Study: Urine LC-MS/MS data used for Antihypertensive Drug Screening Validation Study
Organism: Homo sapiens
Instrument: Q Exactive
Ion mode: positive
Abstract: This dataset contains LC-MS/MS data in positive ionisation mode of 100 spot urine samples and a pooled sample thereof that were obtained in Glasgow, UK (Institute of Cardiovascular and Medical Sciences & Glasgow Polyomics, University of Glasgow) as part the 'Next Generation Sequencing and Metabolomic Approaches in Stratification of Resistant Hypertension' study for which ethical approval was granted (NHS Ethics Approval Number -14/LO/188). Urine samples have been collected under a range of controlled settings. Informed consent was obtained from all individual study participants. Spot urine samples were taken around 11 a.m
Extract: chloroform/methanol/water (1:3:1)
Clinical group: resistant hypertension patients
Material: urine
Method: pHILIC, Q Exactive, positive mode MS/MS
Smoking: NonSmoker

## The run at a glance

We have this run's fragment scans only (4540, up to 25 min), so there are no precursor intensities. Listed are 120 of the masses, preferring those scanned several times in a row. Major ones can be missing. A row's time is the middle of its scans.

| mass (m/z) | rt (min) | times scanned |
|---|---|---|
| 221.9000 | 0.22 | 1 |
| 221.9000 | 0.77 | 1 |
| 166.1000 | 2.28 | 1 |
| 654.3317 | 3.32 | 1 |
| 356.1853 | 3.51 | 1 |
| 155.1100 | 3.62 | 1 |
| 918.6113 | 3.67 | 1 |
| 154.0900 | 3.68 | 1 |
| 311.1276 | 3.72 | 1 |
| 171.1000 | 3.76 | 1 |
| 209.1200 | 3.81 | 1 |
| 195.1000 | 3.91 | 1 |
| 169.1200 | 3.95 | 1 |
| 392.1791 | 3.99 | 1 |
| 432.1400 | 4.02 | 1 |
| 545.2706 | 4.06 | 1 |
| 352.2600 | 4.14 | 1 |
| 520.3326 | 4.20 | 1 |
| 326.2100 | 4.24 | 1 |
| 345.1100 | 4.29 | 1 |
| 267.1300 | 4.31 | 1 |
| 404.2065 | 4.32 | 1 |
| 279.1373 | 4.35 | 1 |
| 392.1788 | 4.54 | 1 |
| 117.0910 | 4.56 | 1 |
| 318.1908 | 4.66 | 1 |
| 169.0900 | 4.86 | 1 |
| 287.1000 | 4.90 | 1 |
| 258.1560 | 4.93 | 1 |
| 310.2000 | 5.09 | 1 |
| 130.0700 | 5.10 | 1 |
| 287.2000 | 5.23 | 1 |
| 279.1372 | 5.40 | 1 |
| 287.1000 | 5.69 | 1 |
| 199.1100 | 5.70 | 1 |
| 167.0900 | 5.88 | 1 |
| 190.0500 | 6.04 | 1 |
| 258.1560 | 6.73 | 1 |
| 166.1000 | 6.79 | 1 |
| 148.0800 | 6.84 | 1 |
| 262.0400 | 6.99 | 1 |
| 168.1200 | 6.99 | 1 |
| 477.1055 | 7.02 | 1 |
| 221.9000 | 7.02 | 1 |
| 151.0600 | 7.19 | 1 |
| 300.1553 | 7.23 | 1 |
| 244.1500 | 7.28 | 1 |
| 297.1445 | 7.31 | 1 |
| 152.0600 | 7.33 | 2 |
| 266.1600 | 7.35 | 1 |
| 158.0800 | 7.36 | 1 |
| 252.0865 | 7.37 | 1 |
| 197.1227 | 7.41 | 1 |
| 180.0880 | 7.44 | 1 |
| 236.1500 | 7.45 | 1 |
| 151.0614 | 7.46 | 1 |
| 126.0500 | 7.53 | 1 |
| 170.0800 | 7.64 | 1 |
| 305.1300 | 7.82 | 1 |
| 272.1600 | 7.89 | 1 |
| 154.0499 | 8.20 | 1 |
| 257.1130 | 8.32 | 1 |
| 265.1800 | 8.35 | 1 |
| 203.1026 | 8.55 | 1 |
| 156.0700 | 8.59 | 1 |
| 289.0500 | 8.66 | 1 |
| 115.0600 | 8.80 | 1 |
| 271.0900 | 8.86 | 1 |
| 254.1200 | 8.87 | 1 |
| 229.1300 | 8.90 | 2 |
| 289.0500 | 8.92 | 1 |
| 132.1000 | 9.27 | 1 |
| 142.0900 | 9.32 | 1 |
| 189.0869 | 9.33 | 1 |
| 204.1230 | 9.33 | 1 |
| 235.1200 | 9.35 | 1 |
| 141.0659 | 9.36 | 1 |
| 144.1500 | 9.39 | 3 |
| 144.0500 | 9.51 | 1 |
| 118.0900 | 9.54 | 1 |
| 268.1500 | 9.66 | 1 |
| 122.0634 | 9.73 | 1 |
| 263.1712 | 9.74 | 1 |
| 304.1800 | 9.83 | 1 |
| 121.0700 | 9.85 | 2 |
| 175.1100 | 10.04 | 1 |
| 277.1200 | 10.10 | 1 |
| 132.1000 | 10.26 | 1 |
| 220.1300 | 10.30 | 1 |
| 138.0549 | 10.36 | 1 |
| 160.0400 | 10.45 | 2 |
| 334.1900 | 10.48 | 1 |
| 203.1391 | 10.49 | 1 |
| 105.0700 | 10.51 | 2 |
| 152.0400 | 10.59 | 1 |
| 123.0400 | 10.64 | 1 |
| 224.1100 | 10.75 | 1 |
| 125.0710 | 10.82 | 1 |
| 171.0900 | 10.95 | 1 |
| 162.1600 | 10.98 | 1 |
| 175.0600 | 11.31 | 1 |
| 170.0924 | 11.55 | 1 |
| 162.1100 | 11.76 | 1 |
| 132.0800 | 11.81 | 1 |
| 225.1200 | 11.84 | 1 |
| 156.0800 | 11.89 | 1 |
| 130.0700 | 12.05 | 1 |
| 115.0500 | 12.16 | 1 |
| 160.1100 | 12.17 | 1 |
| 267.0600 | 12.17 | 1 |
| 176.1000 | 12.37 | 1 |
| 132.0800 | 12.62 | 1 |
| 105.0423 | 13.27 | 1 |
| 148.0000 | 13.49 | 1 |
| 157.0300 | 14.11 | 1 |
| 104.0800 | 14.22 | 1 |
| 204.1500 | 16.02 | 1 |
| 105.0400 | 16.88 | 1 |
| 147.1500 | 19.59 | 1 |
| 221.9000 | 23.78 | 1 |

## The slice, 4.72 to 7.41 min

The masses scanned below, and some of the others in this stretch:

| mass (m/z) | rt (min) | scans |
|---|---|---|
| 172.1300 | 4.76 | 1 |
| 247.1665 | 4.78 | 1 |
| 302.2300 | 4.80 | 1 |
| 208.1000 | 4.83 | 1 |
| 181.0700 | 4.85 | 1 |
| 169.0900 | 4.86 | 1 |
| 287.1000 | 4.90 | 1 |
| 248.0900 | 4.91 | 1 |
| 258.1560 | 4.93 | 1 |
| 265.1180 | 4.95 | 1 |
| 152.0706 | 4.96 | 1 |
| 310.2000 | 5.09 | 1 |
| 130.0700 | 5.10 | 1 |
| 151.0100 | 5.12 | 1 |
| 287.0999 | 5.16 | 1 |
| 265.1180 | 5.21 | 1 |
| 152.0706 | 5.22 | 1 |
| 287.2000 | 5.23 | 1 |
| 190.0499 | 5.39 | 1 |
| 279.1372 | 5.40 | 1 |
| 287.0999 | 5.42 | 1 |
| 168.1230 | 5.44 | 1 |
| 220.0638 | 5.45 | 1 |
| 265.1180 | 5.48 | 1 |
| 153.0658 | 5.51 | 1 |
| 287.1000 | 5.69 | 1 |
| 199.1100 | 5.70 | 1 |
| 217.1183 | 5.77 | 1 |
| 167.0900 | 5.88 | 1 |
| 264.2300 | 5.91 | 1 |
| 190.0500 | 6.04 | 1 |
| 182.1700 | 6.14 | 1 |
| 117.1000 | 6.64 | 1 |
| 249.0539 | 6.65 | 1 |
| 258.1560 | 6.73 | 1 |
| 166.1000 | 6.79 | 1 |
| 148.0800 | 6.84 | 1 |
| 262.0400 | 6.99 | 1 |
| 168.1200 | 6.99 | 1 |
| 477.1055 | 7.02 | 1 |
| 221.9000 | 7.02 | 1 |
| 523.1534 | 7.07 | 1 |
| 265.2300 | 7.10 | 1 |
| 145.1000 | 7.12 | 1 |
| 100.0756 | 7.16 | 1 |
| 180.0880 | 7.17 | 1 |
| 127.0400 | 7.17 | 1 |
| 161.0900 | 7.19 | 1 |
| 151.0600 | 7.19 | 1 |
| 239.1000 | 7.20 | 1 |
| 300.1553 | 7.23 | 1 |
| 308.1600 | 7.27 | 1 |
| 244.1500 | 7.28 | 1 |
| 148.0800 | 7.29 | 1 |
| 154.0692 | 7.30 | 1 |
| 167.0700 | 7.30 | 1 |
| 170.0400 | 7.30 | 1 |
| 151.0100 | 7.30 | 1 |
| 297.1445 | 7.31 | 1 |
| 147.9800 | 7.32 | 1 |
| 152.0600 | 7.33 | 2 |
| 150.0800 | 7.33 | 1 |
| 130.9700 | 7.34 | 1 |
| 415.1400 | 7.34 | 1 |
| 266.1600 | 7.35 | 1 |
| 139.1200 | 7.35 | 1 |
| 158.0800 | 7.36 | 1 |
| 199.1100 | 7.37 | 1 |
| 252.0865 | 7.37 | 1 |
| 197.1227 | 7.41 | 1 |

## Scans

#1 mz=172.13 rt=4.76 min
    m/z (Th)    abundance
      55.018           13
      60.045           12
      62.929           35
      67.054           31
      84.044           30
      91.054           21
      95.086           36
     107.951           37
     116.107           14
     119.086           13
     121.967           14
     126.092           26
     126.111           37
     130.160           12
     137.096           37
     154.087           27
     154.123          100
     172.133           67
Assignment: Low-mass fragments fit 116.107 C6H14NO+.

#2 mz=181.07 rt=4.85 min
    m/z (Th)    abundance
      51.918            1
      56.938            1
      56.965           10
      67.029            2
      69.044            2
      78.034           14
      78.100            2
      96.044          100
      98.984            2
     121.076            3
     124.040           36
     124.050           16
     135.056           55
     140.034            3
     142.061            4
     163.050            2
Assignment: Low-mass fragments fit 124.050 C5H6N3O+, 96.044 C5H6NO+, 78.034 C5H4N+.

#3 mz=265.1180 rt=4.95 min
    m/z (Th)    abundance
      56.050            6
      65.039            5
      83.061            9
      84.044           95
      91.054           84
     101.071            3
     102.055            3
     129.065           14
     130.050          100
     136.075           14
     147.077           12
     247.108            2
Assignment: Level 2: Phenylacetylglutamine | C13H16N2O4 | [M+H]+ | NC(=O)CCC(NC(=O)Cc1ccccc1)C(=O)O.
Peaks:
247.108 = C13H15N2O3+ (loss of H2O)
147.077 = C5H11N2O3+ from *NC(CCC(N)=O)C(=O)O
136.075 = C8H10NO+ from *NC(=O)Cc1ccccc1
130.050 = C5H8NO3+ from *C(CCC(N)=O)C(=O)O
129.065 = C5H9N2O2+
102.055 = C4H8NO2+
101.071 = C4H9N2O+
91.054 = C7H7+ benzyl/tropylium
84.044 = C4H6NO+
83.061 = C4H7N2+
56.050 = C3H6N+

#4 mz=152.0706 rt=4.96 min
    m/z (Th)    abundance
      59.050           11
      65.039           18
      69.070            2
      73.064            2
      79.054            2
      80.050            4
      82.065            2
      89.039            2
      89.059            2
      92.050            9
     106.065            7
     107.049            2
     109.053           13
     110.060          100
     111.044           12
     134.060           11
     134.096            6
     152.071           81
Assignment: C8H9NO2, [M+H]+: Acetaminophen or an isomer (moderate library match). CC(=O)Nc1ccc(O)cc1 The isomer 2-Acetamidophenol (CC(=O)Nc1ccccc1O) fits about as well.
Peaks:
152.071 = C8H10NO2+ (precursor)
134.060 = C8H8NO+ (loss of H2O)
111.044 = C6H7O2+ (loss of C2H3N)
110.060 = C6H8NO+ (loss of C2H2O)
109.053 = C6H7NO+•
92.050 = C6H6N+ (loss of C2H4O2)
82.065 = C5H8N+ (loss of C3H2O2)
65.039 = C5H5+ (loss of C3H5NO2)
59.050 = C3H7O+ (loss of C5H3NO)

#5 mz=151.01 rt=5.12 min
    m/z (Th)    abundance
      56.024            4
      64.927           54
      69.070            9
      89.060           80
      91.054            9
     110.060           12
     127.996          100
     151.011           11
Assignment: No confident match or formula.

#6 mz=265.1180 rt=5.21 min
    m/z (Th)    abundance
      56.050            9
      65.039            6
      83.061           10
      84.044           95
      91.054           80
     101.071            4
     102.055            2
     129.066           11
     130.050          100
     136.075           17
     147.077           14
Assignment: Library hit: Phenylacetylglutamine; C13H16N2O4; [M+H]+; NC(=O)CCC(NC(=O)Cc1ccccc1)C(=O)O.
Peaks:
147.077 = C5H11N2O3+ from *NC(CCC(N)=O)C(=O)O
136.075 = C8H10NO+ from *NC(=O)Cc1ccccc1
130.050 = C5H8NO3+ from *C(CCC(N)=O)C(=O)O
129.066 = C5H9N2O2+
102.055 = C4H8NO2+
101.071 = C4H9N2O+
91.054 = C7H7+ benzyl/tropylium
84.044 = C4H6NO+
83.061 = C4H7N2+
65.039 = C5H5+
56.050 = C3H6N+

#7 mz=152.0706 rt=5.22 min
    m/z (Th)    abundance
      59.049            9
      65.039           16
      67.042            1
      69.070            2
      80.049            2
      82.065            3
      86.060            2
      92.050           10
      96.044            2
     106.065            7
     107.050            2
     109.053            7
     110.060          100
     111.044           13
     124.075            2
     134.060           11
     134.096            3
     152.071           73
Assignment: Acetaminophen, C8H9NO2, [M+H]+, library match (level 2). SMILES O=C(C)Nc1ccc(O)cc1 Ambiguous: 2-Acetamidophenol (CC(=O)Nc1ccccc1O) fits too.
Peaks:
152.071 = C8H10NO2+ (precursor)
134.060 = C8H8NO+ (loss of H2O)
111.044 = C6H7O2+ (loss of C2H3N)
110.060 = C6H8NO+ (loss of C2H2O)
92.050 = C6H6N+ (loss of C2H4O2)
82.065 = C5H8N+ (loss of C3H2O2)
65.039 = C5H5+ (loss of C3H5NO2)
59.049 = C3H7O+ (loss of C5H3NO)

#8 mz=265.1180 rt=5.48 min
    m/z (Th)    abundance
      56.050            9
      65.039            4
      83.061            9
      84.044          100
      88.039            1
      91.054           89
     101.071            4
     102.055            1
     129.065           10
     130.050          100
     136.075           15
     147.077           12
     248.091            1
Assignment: C13H16N2O4, seen as [M+H]+. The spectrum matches Phenylacetylglutamine, NC(=O)CCC(NC(=O)Cc1ccccc1)C(=O)O (MSI level 2).
Peaks:
147.077 = C5H11N2O3+ from *NC(CCC(N)=O)C(=O)O
136.075 = C8H10NO+ from *NC(=O)Cc1ccccc1
130.050 = C5H8NO3+ from *C(CCC(N)=O)C(=O)O
129.065 = C5H9N2O2+
102.055 = C4H8NO2+
101.071 = C4H9N2O+
91.054 = C7H7+ benzyl/tropylium
84.044 = C4H6NO+
83.061 = C4H7N2+
56.050 = C3H6N+

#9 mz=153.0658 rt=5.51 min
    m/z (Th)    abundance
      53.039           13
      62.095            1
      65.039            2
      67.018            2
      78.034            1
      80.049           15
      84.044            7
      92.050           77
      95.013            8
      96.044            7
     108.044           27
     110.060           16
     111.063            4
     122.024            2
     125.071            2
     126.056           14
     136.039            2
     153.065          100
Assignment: Level 3: C7H8N2O2 | [M+H]+ | Cn1ccc(=O)c(C(=N)O)c1 or isomer.
Peaks:
153.065 = C7H9N2O2+ (precursor)
136.039 = C7H6NO2+ (loss of NH3)
108.044 = C6H6NO+ (loss of CH3NO)
95.013 = C5H3O2+ (loss of C2H6N2)
92.050 = C6H6N+ (loss of CH3NO2)
84.044 = C4H6NO+ (loss of C3H3NO)
80.049 = C5H6N+ (loss of C2H3NO2)
78.034 = C5H4N+ (loss of C2H5NO2)
67.018 = C4H3O+ (loss of C3H6N2O)
53.039 = C4H5+

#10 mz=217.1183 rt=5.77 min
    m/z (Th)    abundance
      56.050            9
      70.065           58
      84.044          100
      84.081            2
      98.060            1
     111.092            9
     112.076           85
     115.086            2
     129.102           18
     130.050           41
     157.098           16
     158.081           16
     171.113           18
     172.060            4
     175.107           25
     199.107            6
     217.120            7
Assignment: C9H17N2O4+ fits the precursor's mass; [M+H]+ of C9H16N2O4. Structure not assigned.
Peaks:
217.120 = C9H17N2O4+ (precursor)
175.107 = C7H15N2O3+ (loss of C2H2O)
172.060 = C7H10NO4+ (loss of C2H7N)
171.113 = C8H15N2O2+ (loss of CH2O2)
158.081 = C7H12NO3+ (loss of C2H5NO)
157.098 = C7H13N2O2+ (loss of C2H4O2)
130.050 = C5H8NO3+ (loss of C4H9NO)
129.102 = C6H13N2O+ (loss of C3H4O3)
112.076 = C6H10NO+
111.092 = C6H11N2+
84.044 = C4H6NO+
70.065 = C4H8N+
56.050 = C3H6N+

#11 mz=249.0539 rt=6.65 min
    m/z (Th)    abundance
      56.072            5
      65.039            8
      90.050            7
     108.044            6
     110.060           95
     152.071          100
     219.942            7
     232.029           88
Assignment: Low-mass fragments fit 152.071 C8H10NO2+, 108.044 C6H6NO+, 65.039 C5H5+.

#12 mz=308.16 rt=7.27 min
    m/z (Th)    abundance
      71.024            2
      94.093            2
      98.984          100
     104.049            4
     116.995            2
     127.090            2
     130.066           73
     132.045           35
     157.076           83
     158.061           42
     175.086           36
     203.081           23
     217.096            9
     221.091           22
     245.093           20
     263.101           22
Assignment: Low-mass fragments fit 157.076 C10H9N2+, 130.066 C9H8N+.

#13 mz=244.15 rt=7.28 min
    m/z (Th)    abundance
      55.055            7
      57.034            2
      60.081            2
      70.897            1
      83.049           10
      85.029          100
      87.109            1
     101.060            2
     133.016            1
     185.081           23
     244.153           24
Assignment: Low-mass fragments fit 55.055 C4H7+.

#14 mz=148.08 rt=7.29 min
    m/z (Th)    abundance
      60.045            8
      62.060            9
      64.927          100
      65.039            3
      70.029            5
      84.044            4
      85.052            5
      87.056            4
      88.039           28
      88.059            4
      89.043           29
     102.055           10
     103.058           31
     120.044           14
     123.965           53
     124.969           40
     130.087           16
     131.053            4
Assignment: Ion formula probably C5H11N2O3+. What was isolated is the M+1 isotope of that ion.

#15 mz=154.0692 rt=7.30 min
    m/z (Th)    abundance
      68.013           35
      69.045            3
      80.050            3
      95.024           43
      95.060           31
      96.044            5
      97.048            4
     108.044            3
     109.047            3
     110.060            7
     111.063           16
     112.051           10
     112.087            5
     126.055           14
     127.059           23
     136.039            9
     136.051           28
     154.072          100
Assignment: [M+H]+ of C7H8N2O2; best candidate, uncertain: N1-Methyl-2-pyridone-5-carboxamide, Cn1cc(C(N)=O)ccc1=O. What was isolated is the M+1 isotope of that ion. Confidence 0.57.

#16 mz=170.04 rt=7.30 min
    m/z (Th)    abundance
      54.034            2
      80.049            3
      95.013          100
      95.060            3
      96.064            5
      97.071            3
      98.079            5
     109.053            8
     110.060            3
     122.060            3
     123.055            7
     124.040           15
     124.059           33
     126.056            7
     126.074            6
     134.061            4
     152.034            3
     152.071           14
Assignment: Low-mass fragments fit 95.013 C5H3O2+.

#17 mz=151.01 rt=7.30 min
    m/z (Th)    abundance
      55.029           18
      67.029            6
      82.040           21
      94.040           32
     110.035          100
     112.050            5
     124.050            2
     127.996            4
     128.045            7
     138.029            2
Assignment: Low-mass fragments fit 67.029 C3H3N2+, 55.029 C2H3N2+.

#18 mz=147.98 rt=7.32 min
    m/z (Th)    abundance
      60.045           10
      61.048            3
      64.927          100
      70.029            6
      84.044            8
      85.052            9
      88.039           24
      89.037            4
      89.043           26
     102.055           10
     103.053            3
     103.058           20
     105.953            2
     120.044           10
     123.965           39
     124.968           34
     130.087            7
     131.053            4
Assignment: Likely inorganic or metal-containing ion. A better scan would help confirm this. Confidence 0.78.

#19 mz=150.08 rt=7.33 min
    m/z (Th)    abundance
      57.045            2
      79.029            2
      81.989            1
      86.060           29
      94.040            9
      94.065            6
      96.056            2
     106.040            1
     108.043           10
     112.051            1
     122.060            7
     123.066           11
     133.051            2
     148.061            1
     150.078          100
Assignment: Low-mass fragments fit 122.060 C7H8NO+, 94.065 C6H8N+, 79.029 C4H3N2+, 57.045 C2H5N2+.

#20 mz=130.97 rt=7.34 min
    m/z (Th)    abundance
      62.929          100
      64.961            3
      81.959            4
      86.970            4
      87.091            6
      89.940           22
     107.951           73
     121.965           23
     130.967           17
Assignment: Likely inorganic or metal-containing ion. Confidence 0.80.

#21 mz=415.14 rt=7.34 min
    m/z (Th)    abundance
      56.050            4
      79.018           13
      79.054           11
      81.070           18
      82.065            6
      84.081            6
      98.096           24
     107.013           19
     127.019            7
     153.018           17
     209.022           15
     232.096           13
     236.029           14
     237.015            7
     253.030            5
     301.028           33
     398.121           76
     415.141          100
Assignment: Low-mass fragments fit 98.096 C6H12N+, 84.081 C5H10N+, 82.065 C5H8N+, 81.070 C6H9+, 79.054 C6H7+, 79.018 C5H3O+, 56.050 C3H6N+.

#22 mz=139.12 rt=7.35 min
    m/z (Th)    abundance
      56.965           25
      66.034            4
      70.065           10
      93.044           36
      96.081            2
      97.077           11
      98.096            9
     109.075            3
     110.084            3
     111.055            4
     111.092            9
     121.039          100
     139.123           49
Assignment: Unassigned.

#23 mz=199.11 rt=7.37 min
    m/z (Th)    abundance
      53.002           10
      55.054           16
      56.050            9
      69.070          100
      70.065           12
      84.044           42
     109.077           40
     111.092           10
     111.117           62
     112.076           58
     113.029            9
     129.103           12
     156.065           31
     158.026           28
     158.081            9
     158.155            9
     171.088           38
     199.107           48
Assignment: Low-mass fragments fit 111.117 C8H15+, 109.077 C6H9N2+, 69.070 C5H9+, 55.054 C4H7+.

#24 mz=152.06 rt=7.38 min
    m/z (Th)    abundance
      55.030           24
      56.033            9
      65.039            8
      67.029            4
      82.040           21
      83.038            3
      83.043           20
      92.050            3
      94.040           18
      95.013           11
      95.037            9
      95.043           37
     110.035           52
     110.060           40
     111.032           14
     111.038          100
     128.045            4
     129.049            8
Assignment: Low-mass fragments fit 110.060 C6H8NO+.

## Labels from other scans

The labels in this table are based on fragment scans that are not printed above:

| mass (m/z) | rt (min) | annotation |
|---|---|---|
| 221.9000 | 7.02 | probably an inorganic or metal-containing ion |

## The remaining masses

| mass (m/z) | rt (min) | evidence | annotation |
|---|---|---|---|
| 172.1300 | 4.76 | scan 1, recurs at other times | unknown (perhaps background, or a peak's tail) |
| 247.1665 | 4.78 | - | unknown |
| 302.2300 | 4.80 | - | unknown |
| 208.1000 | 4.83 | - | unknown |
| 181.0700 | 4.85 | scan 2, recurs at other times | unknown (perhaps background, or a peak's tail) |
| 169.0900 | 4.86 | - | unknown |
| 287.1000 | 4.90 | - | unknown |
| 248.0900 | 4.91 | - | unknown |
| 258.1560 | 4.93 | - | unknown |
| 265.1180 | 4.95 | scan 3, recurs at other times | putatively Phenylacetylglutamine, C13H16N2O4 [M+H]+ (perhaps background, or a peak's tail) |
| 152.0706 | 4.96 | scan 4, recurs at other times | tentatively Acetaminophen or an isomer, C8H9NO2 [M+H]+ (perhaps background, or a peak's tail) |
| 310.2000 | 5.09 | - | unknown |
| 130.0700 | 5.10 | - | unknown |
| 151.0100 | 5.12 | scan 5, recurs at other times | unknown (perhaps background, or a peak's tail) |
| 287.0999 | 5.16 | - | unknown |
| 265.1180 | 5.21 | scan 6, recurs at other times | putatively Phenylacetylglutamine, C13H16N2O4 [M+H]+ (perhaps background, or a peak's tail) |
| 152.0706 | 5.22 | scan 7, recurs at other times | putatively Acetaminophen or an isomer, C8H9NO2 [M+H]+ (perhaps background, or a peak's tail) |
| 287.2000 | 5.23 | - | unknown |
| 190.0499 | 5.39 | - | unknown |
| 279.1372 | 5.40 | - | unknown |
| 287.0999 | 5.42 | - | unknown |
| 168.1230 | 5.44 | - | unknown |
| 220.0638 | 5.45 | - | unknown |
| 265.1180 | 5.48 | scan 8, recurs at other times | putatively Phenylacetylglutamine, C13H16N2O4 [M+H]+ (perhaps background, or a peak's tail) |
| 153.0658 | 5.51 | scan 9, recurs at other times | tentatively Cn1ccc(=O)c(C(=N)O)c1 or an isomer, C7H8N2O2 [M+H]+ (perhaps background, or a peak's tail) |
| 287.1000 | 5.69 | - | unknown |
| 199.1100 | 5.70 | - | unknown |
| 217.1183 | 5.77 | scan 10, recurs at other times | probably C9H16N2O4 [M+H]+ (perhaps background, or a peak's tail) |
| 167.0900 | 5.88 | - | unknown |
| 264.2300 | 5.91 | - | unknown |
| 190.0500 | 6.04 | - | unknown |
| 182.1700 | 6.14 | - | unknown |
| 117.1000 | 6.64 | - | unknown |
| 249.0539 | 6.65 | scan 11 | unknown |
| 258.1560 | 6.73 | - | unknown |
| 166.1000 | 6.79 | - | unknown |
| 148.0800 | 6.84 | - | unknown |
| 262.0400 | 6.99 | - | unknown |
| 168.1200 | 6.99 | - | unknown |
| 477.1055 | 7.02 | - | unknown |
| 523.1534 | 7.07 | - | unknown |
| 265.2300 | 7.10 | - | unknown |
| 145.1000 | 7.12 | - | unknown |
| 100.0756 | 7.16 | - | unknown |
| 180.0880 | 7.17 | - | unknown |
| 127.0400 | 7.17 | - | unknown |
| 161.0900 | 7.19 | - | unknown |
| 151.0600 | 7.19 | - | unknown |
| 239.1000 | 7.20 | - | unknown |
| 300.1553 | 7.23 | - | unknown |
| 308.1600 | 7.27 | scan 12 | unknown |
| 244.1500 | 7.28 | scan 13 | unknown |
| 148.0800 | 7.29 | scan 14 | perhaps an isotope peak of C5H11N2O3+ |
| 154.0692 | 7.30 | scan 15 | perhaps an isotope peak of C7H9N2O2+ |
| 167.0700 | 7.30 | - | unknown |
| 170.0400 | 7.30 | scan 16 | unknown |
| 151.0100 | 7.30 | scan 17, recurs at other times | unknown (perhaps background, or a peak's tail) |
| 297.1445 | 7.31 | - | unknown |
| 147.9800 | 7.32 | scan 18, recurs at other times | probably an inorganic or metal-containing ion (perhaps background, or a peak's tail) |
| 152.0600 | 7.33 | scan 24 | unknown |
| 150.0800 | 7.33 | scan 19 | unknown |
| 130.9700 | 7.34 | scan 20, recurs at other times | probably an inorganic or metal-containing ion (perhaps background, or a peak's tail) |
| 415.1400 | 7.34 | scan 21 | unknown |
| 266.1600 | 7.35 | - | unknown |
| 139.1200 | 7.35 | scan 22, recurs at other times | unknown (perhaps background, or a peak's tail) |
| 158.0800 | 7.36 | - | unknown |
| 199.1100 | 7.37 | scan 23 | unknown |
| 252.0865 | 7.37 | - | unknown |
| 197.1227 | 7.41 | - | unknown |